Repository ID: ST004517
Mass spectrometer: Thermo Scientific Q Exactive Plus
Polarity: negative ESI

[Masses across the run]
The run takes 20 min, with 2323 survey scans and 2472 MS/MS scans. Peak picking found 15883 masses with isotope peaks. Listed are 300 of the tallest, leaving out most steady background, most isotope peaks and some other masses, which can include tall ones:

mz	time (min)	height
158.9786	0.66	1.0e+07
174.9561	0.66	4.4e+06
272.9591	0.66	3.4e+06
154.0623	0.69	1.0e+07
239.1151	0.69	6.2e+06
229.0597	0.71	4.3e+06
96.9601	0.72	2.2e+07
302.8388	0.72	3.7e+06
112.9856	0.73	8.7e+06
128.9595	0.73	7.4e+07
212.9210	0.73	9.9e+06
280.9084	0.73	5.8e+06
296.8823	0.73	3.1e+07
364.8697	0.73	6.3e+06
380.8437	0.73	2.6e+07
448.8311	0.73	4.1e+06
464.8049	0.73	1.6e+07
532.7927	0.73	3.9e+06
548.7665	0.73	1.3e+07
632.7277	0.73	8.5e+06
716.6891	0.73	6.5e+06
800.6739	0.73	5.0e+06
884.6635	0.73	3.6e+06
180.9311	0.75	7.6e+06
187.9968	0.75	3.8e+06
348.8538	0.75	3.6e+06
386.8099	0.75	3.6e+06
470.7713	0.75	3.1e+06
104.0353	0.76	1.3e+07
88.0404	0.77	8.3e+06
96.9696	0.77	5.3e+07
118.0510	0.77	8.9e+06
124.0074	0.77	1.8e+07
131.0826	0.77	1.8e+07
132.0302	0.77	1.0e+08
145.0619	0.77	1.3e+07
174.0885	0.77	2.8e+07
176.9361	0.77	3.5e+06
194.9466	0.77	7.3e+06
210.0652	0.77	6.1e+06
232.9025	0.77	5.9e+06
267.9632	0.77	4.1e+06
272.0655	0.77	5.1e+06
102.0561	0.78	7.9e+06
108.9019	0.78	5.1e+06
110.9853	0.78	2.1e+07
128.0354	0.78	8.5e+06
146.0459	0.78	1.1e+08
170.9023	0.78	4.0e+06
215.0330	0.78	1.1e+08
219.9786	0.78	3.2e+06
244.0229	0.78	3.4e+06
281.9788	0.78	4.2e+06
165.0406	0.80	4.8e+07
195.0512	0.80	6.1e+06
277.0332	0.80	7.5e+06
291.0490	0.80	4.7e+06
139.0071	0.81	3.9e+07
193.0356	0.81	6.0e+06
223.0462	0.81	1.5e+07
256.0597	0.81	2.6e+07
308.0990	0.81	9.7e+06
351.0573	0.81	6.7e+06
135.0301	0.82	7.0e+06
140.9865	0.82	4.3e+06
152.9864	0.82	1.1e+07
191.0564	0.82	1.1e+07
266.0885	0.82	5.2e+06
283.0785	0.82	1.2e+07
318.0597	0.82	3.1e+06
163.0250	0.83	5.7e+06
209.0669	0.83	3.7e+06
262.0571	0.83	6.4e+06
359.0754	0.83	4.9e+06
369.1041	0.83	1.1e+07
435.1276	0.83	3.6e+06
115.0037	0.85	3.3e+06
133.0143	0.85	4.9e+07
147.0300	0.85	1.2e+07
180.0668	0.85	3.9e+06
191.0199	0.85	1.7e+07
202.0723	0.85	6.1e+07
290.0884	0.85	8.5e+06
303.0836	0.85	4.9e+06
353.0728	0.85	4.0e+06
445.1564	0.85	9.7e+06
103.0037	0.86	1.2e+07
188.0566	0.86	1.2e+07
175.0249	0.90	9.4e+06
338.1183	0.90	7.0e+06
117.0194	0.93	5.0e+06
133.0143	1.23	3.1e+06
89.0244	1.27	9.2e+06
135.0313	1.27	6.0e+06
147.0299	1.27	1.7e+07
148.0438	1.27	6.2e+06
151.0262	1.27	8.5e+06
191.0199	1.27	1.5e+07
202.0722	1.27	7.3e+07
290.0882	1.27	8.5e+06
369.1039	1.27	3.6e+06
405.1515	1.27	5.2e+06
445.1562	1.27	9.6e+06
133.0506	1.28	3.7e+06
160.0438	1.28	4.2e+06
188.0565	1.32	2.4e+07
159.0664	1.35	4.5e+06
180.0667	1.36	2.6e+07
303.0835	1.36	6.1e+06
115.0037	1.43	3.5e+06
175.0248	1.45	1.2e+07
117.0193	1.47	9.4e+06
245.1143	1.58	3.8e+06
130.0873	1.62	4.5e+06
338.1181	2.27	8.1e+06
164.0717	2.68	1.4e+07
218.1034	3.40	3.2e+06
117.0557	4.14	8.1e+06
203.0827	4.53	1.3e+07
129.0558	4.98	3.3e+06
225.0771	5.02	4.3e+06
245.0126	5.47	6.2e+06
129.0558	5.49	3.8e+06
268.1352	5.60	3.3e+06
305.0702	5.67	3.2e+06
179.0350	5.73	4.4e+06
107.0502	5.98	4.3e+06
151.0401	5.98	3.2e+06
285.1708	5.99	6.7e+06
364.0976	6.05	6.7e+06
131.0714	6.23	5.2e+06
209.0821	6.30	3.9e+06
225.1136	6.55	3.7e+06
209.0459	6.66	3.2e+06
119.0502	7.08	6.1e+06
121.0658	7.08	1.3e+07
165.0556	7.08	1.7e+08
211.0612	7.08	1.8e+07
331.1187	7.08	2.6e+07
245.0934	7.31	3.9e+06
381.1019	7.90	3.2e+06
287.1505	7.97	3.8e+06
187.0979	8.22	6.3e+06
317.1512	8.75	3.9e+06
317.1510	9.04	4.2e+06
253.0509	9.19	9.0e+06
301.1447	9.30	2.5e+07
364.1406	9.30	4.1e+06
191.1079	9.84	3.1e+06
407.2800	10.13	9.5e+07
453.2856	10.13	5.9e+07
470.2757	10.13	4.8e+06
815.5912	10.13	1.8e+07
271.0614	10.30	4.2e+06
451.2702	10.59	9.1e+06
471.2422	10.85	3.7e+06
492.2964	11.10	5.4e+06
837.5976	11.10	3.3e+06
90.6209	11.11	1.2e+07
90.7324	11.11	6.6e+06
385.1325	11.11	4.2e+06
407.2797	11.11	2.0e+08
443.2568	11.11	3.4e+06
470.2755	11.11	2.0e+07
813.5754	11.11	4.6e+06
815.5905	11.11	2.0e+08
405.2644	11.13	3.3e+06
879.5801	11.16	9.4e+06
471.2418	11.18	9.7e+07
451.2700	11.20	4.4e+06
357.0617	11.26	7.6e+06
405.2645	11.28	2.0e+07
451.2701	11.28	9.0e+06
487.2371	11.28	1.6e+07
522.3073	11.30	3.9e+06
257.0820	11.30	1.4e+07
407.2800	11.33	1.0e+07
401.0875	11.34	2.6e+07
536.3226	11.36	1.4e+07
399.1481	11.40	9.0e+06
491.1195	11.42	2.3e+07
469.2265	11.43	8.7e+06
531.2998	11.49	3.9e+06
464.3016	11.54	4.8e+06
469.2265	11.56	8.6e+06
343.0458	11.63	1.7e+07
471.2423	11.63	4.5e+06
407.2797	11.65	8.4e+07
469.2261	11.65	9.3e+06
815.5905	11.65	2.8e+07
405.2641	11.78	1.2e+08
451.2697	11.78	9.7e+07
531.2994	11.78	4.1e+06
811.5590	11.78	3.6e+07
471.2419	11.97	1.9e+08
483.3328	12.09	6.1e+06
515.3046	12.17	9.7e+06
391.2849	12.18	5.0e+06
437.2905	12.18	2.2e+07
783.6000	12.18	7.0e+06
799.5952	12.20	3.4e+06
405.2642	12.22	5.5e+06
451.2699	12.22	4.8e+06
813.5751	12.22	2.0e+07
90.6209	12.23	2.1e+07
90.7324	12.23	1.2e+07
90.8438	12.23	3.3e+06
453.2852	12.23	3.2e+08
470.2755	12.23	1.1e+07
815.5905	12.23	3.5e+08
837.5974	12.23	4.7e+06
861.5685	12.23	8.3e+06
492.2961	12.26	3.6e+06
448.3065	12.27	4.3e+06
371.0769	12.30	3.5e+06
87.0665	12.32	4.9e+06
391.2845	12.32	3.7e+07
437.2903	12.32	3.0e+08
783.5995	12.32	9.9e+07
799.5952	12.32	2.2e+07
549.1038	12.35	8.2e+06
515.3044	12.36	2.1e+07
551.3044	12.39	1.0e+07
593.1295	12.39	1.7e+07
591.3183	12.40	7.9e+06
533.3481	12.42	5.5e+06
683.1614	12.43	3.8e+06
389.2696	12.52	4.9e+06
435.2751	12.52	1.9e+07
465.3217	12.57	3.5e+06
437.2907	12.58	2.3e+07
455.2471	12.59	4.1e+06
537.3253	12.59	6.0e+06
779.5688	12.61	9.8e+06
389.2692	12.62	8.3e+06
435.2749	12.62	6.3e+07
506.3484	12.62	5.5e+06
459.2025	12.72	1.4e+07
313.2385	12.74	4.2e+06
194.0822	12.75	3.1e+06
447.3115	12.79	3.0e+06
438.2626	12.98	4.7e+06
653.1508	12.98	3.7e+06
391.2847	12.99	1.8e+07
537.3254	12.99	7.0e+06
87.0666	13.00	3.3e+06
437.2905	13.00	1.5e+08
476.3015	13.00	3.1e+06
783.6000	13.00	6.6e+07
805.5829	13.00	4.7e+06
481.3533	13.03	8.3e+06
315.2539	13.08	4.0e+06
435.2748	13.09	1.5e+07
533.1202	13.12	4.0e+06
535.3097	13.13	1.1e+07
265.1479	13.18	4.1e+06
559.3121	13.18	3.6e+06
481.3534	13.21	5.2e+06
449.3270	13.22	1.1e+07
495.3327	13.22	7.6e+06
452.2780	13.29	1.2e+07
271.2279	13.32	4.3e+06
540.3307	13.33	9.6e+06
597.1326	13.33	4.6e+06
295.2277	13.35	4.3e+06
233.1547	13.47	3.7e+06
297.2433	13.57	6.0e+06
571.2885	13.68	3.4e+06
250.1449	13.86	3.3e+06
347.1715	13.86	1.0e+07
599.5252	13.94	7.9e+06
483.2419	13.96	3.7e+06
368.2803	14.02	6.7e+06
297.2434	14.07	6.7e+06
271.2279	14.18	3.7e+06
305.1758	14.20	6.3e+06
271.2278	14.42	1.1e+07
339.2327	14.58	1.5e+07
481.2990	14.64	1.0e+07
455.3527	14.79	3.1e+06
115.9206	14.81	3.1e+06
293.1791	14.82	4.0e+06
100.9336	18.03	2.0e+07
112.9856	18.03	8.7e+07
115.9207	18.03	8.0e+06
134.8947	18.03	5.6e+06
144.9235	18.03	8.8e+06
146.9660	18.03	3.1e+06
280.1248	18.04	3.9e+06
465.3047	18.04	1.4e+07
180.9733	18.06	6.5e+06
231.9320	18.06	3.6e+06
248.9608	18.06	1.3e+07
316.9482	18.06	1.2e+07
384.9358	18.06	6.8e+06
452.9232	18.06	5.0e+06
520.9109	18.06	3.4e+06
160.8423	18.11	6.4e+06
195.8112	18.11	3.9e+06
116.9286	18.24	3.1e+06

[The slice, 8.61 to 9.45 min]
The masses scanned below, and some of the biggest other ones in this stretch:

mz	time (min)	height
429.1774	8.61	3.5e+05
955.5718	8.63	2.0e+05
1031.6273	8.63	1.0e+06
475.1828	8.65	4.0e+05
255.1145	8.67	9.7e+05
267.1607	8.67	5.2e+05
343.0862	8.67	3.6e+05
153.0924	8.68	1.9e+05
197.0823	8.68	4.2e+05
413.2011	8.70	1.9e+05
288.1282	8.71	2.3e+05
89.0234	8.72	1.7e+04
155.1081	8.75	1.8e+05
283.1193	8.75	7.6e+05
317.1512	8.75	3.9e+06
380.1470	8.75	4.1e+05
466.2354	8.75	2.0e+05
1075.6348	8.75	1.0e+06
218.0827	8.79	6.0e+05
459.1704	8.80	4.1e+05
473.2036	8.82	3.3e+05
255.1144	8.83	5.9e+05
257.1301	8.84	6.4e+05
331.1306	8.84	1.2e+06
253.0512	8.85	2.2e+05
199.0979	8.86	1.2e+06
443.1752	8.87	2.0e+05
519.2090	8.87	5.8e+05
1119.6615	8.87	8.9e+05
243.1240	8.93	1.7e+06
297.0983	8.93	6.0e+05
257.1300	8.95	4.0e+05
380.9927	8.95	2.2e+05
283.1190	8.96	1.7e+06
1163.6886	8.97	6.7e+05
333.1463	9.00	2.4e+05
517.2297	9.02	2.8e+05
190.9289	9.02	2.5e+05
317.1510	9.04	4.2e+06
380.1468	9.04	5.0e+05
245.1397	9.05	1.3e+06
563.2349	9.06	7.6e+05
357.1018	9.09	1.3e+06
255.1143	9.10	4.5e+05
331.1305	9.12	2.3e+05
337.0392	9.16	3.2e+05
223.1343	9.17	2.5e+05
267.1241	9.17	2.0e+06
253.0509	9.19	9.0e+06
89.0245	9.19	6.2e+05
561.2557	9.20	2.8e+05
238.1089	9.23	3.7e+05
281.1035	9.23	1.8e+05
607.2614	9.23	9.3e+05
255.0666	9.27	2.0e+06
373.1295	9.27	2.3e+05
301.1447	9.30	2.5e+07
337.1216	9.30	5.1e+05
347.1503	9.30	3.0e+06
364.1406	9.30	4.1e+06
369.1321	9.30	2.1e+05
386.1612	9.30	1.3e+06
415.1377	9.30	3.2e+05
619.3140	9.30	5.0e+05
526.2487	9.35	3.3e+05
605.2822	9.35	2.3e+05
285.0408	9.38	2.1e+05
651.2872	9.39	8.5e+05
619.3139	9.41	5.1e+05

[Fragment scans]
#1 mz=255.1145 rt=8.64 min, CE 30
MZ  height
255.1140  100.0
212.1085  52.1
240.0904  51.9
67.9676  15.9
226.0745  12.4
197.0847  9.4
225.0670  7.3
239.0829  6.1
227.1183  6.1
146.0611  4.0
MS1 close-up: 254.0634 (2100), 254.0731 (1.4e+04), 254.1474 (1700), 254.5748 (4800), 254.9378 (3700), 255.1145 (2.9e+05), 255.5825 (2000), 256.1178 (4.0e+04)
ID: Likely formula C15H16N2O2 ([M-H]-, ion C15H15N2O2-). (p = 0.95)

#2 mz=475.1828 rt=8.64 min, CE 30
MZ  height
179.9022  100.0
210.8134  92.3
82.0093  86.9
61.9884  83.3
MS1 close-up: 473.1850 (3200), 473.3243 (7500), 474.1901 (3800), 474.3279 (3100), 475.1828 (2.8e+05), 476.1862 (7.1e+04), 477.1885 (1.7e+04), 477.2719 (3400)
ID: The ion is C21H31O12-. Another ion of the same compound would help confirm this. Some main peaks are unassigned, so the spectrum may be mixed.

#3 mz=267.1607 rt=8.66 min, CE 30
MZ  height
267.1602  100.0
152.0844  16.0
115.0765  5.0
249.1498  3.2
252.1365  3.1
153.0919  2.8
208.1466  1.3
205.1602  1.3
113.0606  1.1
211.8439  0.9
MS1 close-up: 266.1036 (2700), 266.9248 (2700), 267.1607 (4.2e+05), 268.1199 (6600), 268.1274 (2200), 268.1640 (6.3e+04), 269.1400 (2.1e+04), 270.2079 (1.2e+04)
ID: Likely formula C15H24O4 ([M-H]-, ion C15H23O4-). (p = 0.98). Class: Prenol lipids.
Candidates for C15H24O4 [M-H]-, with the chance of each: 0.43 CC1=CC(=O)CC(C)(C)C1(O)CCC(C)CC(=O)O | 0.57 other

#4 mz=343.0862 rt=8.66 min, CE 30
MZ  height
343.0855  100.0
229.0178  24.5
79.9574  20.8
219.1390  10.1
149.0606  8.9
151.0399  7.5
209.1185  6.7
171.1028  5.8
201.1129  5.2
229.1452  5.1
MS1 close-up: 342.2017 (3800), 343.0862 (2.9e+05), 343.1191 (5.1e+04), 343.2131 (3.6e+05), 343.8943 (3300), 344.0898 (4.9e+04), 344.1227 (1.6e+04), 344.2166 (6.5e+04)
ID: Likely formula C15H20O7S ([M-H]-, ion C15H19O7S-). (p = 0.86) The spectrum may be mixed.
Candidates for C15H20O7S [M-H]-, with the chance of each: 0.21 gamma-CEHC sulfate, Cc1c(OS(=O)(=O)O)cc2c(c1C)OC(C)(CCC(=O)O)CC2 | 0.79 other

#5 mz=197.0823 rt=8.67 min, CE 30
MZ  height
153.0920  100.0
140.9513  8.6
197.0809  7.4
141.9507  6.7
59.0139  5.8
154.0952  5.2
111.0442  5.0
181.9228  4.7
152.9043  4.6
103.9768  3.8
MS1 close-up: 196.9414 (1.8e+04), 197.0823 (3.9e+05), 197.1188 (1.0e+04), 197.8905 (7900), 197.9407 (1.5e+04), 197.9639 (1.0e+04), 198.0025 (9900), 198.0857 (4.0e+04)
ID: Likely formula C10H14O4 ([M-H]-, ion C10H13O4-). (p = 0.96).
Candidates for C10H14O4 [M-H]-, with the chance of each: 0.06 Camphanic acid, CC12CCC(C(=O)O)(OC1=O)C2(C)C | 0.94 other

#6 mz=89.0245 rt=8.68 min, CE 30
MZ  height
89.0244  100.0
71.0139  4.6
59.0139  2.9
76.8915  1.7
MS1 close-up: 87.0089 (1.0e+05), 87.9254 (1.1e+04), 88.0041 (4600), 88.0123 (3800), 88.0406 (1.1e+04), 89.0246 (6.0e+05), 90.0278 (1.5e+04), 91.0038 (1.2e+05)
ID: Likely formula C3H6O3 ([M-H]-, ion C3H5O3-). (p = 0.89)

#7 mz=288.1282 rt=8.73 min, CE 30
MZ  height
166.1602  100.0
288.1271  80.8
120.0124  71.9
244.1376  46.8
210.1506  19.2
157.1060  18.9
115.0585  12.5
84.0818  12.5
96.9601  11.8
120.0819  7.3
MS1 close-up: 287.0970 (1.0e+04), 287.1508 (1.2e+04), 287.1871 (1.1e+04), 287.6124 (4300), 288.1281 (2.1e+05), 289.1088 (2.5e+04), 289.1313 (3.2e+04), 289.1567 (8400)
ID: Best ion formula, uncertain: C13H22NO4S-. This scan alone may not settle the call. (p = 0.77)

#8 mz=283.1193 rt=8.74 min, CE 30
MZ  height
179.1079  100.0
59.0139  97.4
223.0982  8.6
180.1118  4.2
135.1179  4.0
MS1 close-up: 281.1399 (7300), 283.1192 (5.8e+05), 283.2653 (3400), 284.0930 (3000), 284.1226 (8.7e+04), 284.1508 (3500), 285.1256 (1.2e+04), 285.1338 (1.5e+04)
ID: Likely formula C14H20O6 ([M-H]-, ion C14H19O6-). (p = 0.98)

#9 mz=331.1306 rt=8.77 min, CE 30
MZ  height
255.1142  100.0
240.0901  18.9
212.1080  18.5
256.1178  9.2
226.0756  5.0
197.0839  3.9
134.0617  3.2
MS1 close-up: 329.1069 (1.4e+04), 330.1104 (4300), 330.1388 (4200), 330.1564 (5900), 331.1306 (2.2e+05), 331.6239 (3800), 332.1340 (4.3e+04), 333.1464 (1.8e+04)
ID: Best ion formula, uncertain: C17H19N2O5-. (p = 0.66)

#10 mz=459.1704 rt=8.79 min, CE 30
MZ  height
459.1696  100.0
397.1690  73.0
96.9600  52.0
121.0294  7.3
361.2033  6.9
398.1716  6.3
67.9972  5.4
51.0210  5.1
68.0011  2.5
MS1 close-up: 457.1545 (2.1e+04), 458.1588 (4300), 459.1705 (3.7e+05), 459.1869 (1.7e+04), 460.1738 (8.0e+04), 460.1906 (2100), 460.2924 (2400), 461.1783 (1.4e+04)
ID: Likely formula C21H32O9S ([M-H]-, ion C21H31O9S-). (p = 0.88)

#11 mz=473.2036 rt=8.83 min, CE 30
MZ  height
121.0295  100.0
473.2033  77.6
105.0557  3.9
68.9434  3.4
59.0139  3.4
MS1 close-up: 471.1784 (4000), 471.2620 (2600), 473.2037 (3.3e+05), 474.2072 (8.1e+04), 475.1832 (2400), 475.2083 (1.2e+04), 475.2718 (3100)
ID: Best ion formula, uncertain: C22H33O11-. (p = 0.59).
Candidates for C22H34O11 [M-H]-, with the chance of each: 0.08 O=C(O)c1ccc(C(=O)OCCOCCOCCOCCOCCOCCOCCO)cc1 (in silico) | 0.03 O=C(O)c1ccccc1C(=O)OCCOCCOCCOCCOCCOCCOCCO (in silico) | 0.03 O=C(O)c1cccc(C(=O)OCCOCCOCCOCCOCCOCCOCCO)c1 (in silico) | 0.86 other

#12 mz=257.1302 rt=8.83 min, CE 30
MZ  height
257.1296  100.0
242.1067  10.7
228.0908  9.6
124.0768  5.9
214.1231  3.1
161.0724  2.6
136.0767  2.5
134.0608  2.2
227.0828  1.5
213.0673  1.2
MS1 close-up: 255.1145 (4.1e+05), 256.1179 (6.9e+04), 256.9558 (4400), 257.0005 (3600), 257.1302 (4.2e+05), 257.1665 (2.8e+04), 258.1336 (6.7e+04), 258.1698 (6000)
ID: Best ion formula, uncertain: C15H17N2O2-. (p = 0.83)

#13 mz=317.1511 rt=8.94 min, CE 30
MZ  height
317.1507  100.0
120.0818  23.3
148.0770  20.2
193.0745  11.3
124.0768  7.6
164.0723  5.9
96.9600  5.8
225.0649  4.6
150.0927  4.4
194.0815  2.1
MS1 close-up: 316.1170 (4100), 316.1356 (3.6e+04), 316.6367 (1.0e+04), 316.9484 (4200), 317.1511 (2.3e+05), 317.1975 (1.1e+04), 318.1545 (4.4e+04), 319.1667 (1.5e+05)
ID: Best ion formula, uncertain: C17H21N2O4-. (p = 0.90)

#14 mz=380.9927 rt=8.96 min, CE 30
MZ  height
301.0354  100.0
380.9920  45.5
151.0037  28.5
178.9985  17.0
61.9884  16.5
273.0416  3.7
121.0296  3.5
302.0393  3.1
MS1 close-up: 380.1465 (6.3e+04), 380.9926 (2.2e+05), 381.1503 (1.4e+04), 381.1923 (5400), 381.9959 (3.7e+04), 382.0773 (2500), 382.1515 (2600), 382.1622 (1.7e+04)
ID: The ion is C15H9O10S-. (p = 1.00) Class: Flavonoids.

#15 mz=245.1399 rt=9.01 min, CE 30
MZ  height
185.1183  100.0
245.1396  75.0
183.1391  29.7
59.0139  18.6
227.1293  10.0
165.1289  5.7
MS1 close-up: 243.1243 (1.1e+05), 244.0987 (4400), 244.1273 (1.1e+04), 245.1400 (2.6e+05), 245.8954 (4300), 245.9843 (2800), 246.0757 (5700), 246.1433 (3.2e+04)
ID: The ion is C12H21O5-. (p = 1.00) Class: Hydroxy acids and derivatives.

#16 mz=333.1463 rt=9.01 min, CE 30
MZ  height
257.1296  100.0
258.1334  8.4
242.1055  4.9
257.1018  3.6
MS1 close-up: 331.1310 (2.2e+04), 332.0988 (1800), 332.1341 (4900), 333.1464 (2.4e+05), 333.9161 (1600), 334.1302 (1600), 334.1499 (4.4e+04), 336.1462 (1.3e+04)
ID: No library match. Tentative formulas, best first: C17H21N2O5-, score 0.45.

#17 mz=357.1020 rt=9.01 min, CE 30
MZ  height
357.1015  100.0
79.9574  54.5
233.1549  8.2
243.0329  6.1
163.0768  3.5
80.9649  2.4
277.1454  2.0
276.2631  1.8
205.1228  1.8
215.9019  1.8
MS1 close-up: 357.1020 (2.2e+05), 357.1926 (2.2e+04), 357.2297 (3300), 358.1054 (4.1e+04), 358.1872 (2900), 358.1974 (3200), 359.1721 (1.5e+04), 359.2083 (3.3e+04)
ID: [M-H]- of C16H22O7S; best candidate, uncertain: Cc1c(C)c2c(c(C)c1OS(=O)(=O)O)CCC(C)(CCC(=O)O)O2. (p = 0.67).
Candidates for C16H22O7S [M-H]-, with the chance of each: 0.67 Cc1c(C)c2c(c(C)c1OS(=O)(=O)O)CCC(C)(CCC(=O)O)O2 | 0.09 Cc1c(C)c(OS(=O)(=O)O)c(C)c(CCC2(C)CCC(=O)O2)c1O | 0.24 other

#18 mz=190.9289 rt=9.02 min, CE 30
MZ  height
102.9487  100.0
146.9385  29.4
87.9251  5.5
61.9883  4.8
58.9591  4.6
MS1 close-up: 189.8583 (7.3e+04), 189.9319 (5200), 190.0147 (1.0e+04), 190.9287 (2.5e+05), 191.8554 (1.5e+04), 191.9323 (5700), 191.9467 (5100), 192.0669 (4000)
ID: Likely inorganic or metal-containing ion. (p = 0.80)

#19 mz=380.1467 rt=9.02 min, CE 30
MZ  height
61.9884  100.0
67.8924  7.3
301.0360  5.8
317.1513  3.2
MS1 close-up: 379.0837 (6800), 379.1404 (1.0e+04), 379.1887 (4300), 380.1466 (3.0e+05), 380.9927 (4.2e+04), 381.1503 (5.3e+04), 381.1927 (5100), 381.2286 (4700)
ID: Best ion formula, uncertain: C17H22N3O7-. This scan alone may not settle the call. (p = 0.87)

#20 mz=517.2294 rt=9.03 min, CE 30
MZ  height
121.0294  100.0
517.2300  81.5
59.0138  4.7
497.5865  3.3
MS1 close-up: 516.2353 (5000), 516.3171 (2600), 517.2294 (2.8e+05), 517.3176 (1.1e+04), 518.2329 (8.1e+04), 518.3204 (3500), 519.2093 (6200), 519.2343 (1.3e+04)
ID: Best ion formula, uncertain: C24H37O12-. (p = 0.67). Class: Benzene and substituted derivatives.
Candidates for C24H38O12 [M-H]-, with the chance of each: 0.08 O=C(O)c1ccc(C(=O)OCCOCCOCCOCCOCCOCCOCCOCCO)cc1 (in silico) | 0.03 O=C(O)c1cccc(C(=O)OCCOCCOCCOCCOCCOCCOCCOCCO)c1 (in silico) | 0.03 O=C(O)OCCOCCOCCOCCOCCOCCOCCOCCOC(=O)c1ccccc1 (in silico) | 0.86 other

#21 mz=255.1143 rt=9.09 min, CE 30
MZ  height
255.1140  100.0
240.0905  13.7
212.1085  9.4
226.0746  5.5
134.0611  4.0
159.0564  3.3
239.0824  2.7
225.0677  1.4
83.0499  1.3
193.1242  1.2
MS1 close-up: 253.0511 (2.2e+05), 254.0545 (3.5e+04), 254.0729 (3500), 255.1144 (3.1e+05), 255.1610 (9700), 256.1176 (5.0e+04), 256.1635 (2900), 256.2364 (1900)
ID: The ion is C15H15N2O2-. (p = 1.00)

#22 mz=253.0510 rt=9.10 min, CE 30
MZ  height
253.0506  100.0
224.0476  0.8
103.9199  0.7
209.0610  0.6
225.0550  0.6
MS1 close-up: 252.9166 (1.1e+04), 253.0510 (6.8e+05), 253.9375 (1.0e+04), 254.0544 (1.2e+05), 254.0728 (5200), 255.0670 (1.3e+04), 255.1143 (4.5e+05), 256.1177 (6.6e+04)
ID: Likely formula C15H10O4 ([M-H]-, ion C15H9O4-). (p = 0.99).
Candidates for C15H10O4 [M-H]-, with the chance of each: 0.17 Daidzein, O=c1c(-c2ccc(O)cc2)coc2cc(O)ccc12 | 0.08 rubiadin, Cc1c(O)cc2c(c1O)C(=O)c1ccccc1C2=O | 0.03 1,3-dihydroxy-6-methylanthracene-9,10-dione, Cc1ccc2c(c1)C(=O)c1cc(O)cc(O)c1C2=O | 0.03 2,4-dihydroxy-1-methylanthracene-9,10-dione, Cc1c(O)cc(O)c2c1C(=O)c1ccccc1C2=O | 0.69 other

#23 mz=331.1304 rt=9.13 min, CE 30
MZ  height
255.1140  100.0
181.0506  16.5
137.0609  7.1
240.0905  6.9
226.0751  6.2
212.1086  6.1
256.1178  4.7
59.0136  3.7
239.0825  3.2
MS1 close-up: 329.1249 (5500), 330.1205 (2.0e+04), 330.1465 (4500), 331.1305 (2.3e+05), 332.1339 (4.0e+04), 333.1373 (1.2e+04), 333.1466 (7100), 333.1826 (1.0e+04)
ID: Best ion formula, uncertain: C17H19N2O5-. (p = 0.66)

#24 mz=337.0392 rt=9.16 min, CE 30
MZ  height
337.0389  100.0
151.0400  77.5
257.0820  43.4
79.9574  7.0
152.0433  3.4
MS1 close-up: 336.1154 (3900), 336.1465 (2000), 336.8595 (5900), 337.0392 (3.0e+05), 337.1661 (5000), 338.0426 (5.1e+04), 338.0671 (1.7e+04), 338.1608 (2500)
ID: Likely formula C15H14O7S ([M-H]-, ion C15H13O7S-). (p = 0.99).
Candidates for C15H14O7S [M-H]-, with the chance of each: 0.13 O=C(CCc1ccc(OS(=O)(=O)O)cc1)c1cc(O)ccc1O | 0.08 O=C(CCc1ccc(OS(=O)(=O)O)cc1)c1ccc(O)cc1O (in silico) | 0.79 other

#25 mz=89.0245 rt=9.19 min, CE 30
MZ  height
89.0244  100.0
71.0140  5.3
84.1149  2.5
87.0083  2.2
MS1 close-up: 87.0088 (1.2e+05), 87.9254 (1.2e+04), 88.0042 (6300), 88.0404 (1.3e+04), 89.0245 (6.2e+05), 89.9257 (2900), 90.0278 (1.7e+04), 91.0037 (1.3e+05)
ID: The ion is C3H5O3-. May be an in-source fragment. (p = 0.99)

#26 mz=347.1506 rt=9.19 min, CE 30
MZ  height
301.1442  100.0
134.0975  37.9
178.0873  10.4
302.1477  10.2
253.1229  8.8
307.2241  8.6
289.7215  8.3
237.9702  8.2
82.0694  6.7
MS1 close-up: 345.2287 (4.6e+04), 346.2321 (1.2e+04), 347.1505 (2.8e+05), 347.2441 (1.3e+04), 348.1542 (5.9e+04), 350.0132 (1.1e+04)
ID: Best ion formula, uncertain: C19H23O6-. (p = 0.90)

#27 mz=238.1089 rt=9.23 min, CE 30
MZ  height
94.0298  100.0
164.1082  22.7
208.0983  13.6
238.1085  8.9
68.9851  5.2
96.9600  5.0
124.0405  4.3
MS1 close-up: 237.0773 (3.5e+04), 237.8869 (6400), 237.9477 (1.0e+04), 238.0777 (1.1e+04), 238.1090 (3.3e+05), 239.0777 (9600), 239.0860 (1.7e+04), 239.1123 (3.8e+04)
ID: Likely formula C12H17NO4 ([M-H]-, ion C12H16NO4-). (p = 0.99).
Candidates for C12H17NO4 [M-H]-, with the chance of each: 0.17 1-(5-carboxypentyl)pyrraline, O=Cc1ccc(CO)n1CCCCCC(=O)O | 0.06 2-[2-formyl-5-(hydroxymethyl)pyrrol-1-yl]hexanoic acid, CCCCC(C(=O)O)n1c(C=O)ccc1CO | 0.05 CC(C)CC(C(=O)O)n1c(C=O)ccc1CO (in silico) | 0.72 other

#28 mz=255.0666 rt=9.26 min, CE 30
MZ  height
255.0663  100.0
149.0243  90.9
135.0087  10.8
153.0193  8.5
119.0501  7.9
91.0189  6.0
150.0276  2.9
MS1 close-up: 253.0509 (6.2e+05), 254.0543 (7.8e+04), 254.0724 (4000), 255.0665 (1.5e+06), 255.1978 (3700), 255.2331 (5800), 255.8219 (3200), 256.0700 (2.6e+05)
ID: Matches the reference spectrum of Dihydrodaidzein. Formula C15H12O4, ion [M-H]-, structure O=C1c2ccc(O)cc2OCC1c1ccc(O)cc1. Compound class: Phenylpropanoids and polyketides / Isoflavonoids.

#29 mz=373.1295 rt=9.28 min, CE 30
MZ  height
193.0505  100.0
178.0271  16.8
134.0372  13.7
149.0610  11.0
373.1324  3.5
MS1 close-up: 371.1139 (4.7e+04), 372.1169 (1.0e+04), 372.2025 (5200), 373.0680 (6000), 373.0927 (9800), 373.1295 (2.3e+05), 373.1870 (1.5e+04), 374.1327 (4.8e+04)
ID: Likely formula C20H22O7 ([M-H]-, ion C20H21O7-). (p = 0.99) Class: Cinnamic acids and derivatives.

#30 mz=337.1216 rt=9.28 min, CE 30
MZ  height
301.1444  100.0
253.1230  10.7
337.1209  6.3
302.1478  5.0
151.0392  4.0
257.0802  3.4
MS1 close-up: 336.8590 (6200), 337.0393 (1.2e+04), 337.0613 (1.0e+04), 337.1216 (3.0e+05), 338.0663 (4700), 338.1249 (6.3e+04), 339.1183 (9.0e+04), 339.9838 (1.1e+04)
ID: Appears at about the same time as scan 26, and the two masses fit one molecule, C18H22O4, as [M+HCOO]- there and [M+Cl]- here. That would make the ion C18H22ClO4-.
Candidates for C18H22O4 [M+Cl]-, with the chance of each: 0.34 Nordihydroguaiaretic acid, CC(Cc1ccc(O)c(O)c1)C(C)Cc1ccc(O)c(O)c1 | 0.07 6-Ketoestriol, CC12CCC3c4ccc(O)cc4C(=O)CC3C1CC(O)C2O | 0.59 other

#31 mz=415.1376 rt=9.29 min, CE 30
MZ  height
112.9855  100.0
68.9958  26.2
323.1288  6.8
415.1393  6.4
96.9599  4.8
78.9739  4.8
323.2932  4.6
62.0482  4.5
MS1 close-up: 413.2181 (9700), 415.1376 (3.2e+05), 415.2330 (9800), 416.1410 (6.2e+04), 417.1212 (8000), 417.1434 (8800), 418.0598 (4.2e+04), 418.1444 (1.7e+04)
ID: Elutes with scan 26, and together they fit one molecule, C18H22O4, as [M+HCOO]- there and [M+HCOO+HCOONa]- here. The ion is then C20H24NaO8-.

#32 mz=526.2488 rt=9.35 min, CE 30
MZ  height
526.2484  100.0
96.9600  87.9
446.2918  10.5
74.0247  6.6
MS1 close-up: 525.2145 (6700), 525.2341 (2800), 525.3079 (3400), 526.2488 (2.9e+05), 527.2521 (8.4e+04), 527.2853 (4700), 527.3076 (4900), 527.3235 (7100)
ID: Likely formula C26H41NO8S ([M-H]-, ion C26H40NO8S-). (p = 0.99). Class: Steroids and steroid derivatives.
Candidates for C26H41NO8S [M-H]-, with the chance of each: 0.22 CC(CCC(=O)NCC(=O)O)C1CCC2C3C(O)C=C4CC(OS(=O)(=O)O)CCC4(C)C3CCC12C | 0.78 other

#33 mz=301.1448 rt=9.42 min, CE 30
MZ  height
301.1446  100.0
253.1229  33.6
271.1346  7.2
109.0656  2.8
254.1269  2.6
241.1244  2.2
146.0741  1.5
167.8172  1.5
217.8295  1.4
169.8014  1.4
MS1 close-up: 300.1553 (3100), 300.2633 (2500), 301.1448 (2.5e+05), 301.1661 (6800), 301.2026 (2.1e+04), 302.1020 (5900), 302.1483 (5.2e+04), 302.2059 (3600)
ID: This mass peaks at the same time as that of scan 26, and together they fit one molecule, C18H22O4, as [M+HCOO]- there and [M-H]- here. [M-H]-, C18H22O4, C(O)C(Cc1cccc(O)c1)C(CO)Cc1cccc(O)c1, Enterodiol [level 2]. Class: Lignans, neolignans and related compounds / Dibenzylbutane lignans.

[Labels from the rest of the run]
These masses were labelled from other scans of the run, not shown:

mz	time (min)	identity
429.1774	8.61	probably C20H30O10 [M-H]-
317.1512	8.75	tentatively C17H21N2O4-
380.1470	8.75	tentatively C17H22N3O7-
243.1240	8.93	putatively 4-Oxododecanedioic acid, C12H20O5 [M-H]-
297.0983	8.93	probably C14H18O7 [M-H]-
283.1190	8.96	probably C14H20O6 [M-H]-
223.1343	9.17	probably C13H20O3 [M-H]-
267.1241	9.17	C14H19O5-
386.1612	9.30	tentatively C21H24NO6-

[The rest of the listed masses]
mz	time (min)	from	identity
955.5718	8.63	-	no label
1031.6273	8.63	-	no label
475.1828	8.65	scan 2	probably C21H31O12- (the spectrum may be mixed)
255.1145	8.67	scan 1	probably C15H16N2O2 [M-H]-
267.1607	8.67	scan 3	probably C15H24O4 [M-H]-
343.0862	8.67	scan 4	probably C15H20O7S [M-H]- (the spectrum may be mixed)
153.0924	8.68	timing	probably an in-source fragment of the molecule that gives 267.1607 (C15H24O4)
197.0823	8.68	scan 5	probably C10H14O4 [M-H]-
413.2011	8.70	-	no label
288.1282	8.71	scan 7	tentatively C13H22NO4S-
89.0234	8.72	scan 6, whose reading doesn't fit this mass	no label
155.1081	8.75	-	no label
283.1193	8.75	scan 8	probably C14H20O6 [M-H]-
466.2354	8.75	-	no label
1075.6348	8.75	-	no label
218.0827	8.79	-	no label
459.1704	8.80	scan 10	probably C21H32O9S [M-H]-
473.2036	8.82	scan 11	tentatively C22H33O11-
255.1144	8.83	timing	probably an in-source fragment of the molecule that gives 331.1306 (tentatively C17H19N2O5-)
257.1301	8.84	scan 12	tentatively C15H17N2O2-
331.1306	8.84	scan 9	tentatively C17H19N2O5-
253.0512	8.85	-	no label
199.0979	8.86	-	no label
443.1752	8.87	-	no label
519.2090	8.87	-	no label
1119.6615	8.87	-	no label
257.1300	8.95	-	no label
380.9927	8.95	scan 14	C15H9O10S-
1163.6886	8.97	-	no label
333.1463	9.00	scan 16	no label
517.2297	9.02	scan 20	tentatively C24H37O12-
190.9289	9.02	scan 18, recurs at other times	probably an inorganic or metal-containing ion (perhaps background, or a peak's tail)
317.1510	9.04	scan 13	tentatively C17H21N2O4-
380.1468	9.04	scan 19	tentatively C17H22N3O7-
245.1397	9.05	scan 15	C12H21O5-
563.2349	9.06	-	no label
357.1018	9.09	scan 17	tentatively Cc1c(C)c2c(c(C)c1OS(=O)(=O)O)CCC(C)(CCC(=O)O)O2, C16H22O7S [M-H]-
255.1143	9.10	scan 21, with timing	C15H15N2O2-, probably an in-source fragment of the molecule that gives 331.1305 (tentatively C17H19N2O5-)
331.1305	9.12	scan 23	tentatively C17H19N2O5-
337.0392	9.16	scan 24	probably C15H14O7S [M-H]-
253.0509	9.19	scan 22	probably C15H10O4 [M-H]-
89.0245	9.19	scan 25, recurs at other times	C3H5O3- (perhaps background, or a peak's tail)
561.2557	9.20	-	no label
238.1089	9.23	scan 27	probably C12H17NO4 [M-H]-
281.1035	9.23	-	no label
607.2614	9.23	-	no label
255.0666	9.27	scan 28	putatively Dihydrodaidzein, C15H12O4 [M-H]-
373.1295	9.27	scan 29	probably C20H22O7 [M-H]-
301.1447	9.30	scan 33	putatively Enterodiol, C18H22O4 [M-H]-
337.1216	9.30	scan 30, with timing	probably [M+Cl]- of the molecule that gives 301.1447 (putatively Enterodiol)
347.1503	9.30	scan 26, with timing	probably [M+HCOO]- of the molecule that gives 301.1447 (putatively Enterodiol)
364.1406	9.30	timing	probably [M+NO3]- of the molecule that gives 301.1447 (putatively Enterodiol)
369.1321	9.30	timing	probably [M-H+HCOONa]- of the molecule that gives 301.1447 (putatively Enterodiol)
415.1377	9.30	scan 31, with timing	tentatively C20H24NaO8-, though it may just be [M+CF3COO]- of the molecule that gives 301.1447 (putatively Enterodiol)
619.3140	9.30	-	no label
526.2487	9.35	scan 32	probably C26H41NO8S [M-H]-
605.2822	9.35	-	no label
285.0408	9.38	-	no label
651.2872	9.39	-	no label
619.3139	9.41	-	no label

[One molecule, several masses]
- At 8.67 min, 2 masses probably come from one molecule, C15H24O4: 267.1607 [M-H]- and 153.0924 fragment.
- At 9.30 min, 5 masses probably come from one molecule, putatively Enterodiol (C18H22O4): 301.1447 [M-H]-, 347.1503 [M+HCOO]-, 337.1216 [M+Cl]-, 364.1406 [M+NO3]- and 369.1321 [M-H+HCOONa]-.